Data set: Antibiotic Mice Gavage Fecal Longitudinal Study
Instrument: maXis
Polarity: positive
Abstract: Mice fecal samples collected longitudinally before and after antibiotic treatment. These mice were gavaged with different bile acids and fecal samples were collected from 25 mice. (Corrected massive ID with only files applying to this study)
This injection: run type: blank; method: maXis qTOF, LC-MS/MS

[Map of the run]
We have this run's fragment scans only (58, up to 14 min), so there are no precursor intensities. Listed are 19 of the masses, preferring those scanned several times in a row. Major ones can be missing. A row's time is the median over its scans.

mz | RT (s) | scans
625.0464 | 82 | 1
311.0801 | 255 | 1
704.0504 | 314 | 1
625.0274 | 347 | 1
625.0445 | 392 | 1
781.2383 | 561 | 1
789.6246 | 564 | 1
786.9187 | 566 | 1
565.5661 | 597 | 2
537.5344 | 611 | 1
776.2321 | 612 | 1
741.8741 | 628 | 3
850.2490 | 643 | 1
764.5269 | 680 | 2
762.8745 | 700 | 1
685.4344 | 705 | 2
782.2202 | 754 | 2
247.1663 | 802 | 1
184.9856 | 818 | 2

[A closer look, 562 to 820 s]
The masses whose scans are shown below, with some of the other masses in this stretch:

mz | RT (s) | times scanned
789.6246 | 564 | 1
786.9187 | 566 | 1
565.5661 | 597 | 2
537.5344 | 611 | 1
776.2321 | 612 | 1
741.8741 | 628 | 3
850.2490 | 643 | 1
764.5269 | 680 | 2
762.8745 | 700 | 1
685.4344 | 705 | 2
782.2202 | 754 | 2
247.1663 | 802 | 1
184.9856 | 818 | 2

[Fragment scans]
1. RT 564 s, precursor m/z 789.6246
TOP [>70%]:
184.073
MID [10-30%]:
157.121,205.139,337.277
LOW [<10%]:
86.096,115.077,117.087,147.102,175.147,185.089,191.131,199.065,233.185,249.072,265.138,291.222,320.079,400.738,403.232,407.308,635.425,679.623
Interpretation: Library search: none. No formula scored well. Fragments with one fitting formula: 147.102 C7H15O3+, 86.096 C5H12N+.

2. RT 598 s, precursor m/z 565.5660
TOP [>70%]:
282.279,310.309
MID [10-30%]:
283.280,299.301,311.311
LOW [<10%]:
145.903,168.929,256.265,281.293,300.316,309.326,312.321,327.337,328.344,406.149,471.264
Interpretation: [M+H]+ of C36H72N2O2; probably N-[2-(hexadecanoylamino)ethyl]octadecanamide, CCCCCCCCCCCCCCCCCC(=O)NCCNC(=O)CCCCCCCCCCCCCCC or a near isomer. Likely class: Fatty Acyls. This scan alone may not settle the call.

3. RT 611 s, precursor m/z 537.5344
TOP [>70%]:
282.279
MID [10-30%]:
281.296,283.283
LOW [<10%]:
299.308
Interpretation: Tentatively N-[2-(hexadecanoylamino)ethyl]hexadecanamide, CCCCCCCCCCCCCCCC(=O)NCCNC(=O)CCCCCCCCCCCCCCC or a related isomer (C34H68N2O2, [M+H]+). Likely class: Fatty Acyls.

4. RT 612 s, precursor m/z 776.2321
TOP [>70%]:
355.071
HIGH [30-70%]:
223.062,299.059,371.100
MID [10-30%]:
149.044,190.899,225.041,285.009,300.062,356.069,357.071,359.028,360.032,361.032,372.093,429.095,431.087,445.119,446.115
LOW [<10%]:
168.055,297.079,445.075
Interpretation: Likely siloxane background ion.

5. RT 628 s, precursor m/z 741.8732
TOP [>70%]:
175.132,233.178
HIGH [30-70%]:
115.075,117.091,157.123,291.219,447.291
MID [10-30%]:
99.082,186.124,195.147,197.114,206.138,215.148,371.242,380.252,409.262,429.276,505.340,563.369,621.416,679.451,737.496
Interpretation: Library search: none. No formula scored well. Fragments with one fitting formula: 157.123 C9H17O2+, 117.091 C6H13O2+.

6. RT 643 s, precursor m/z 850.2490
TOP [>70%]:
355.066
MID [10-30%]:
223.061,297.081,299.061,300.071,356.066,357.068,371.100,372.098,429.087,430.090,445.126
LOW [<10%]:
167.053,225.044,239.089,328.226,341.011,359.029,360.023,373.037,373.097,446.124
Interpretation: Likely siloxane background ion.

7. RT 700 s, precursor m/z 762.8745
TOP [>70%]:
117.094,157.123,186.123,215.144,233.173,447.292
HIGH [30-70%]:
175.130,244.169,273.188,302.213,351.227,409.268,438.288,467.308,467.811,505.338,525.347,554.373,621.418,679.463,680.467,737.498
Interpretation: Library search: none. No formula scored well. Fragments with one fitting formula: 157.123 C9H17O2+.

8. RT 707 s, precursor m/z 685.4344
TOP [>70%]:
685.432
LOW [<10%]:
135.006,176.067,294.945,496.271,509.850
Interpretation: Tentative composition C42H63NaO4P+. Another ion of the same compound would help confirm this.

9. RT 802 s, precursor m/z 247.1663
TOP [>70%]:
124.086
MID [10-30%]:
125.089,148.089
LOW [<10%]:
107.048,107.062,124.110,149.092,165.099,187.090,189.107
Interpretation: Tentative composition C12H19N6+. The call may need more than this one scan.

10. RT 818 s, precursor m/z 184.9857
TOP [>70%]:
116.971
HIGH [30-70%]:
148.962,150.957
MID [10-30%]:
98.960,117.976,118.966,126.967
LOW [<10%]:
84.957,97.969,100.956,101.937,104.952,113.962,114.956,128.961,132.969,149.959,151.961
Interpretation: Likely inorganic or metal-containing ion.

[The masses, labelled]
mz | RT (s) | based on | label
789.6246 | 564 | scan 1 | no label
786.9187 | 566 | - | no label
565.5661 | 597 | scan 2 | likely N-[2-(hexadecanoylamino)ethyl]octadecanamide or an isomer, C36H72N2O2 [M+H]+, usually a lab contaminant
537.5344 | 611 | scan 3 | tentatively N-[2-(hexadecanoylamino)ethyl]hexadecanamide or an isomer, C34H68N2O2 [M+H]+, usually a lab contaminant
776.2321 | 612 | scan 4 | probably a siloxane background ion
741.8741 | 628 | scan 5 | no label
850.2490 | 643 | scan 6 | probably a siloxane background ion
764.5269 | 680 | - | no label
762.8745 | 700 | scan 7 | no label
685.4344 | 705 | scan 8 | tentatively C42H63NaO4P+
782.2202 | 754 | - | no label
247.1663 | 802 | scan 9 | tentatively C12H19N6+
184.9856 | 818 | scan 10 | probably an inorganic or metal-containing ion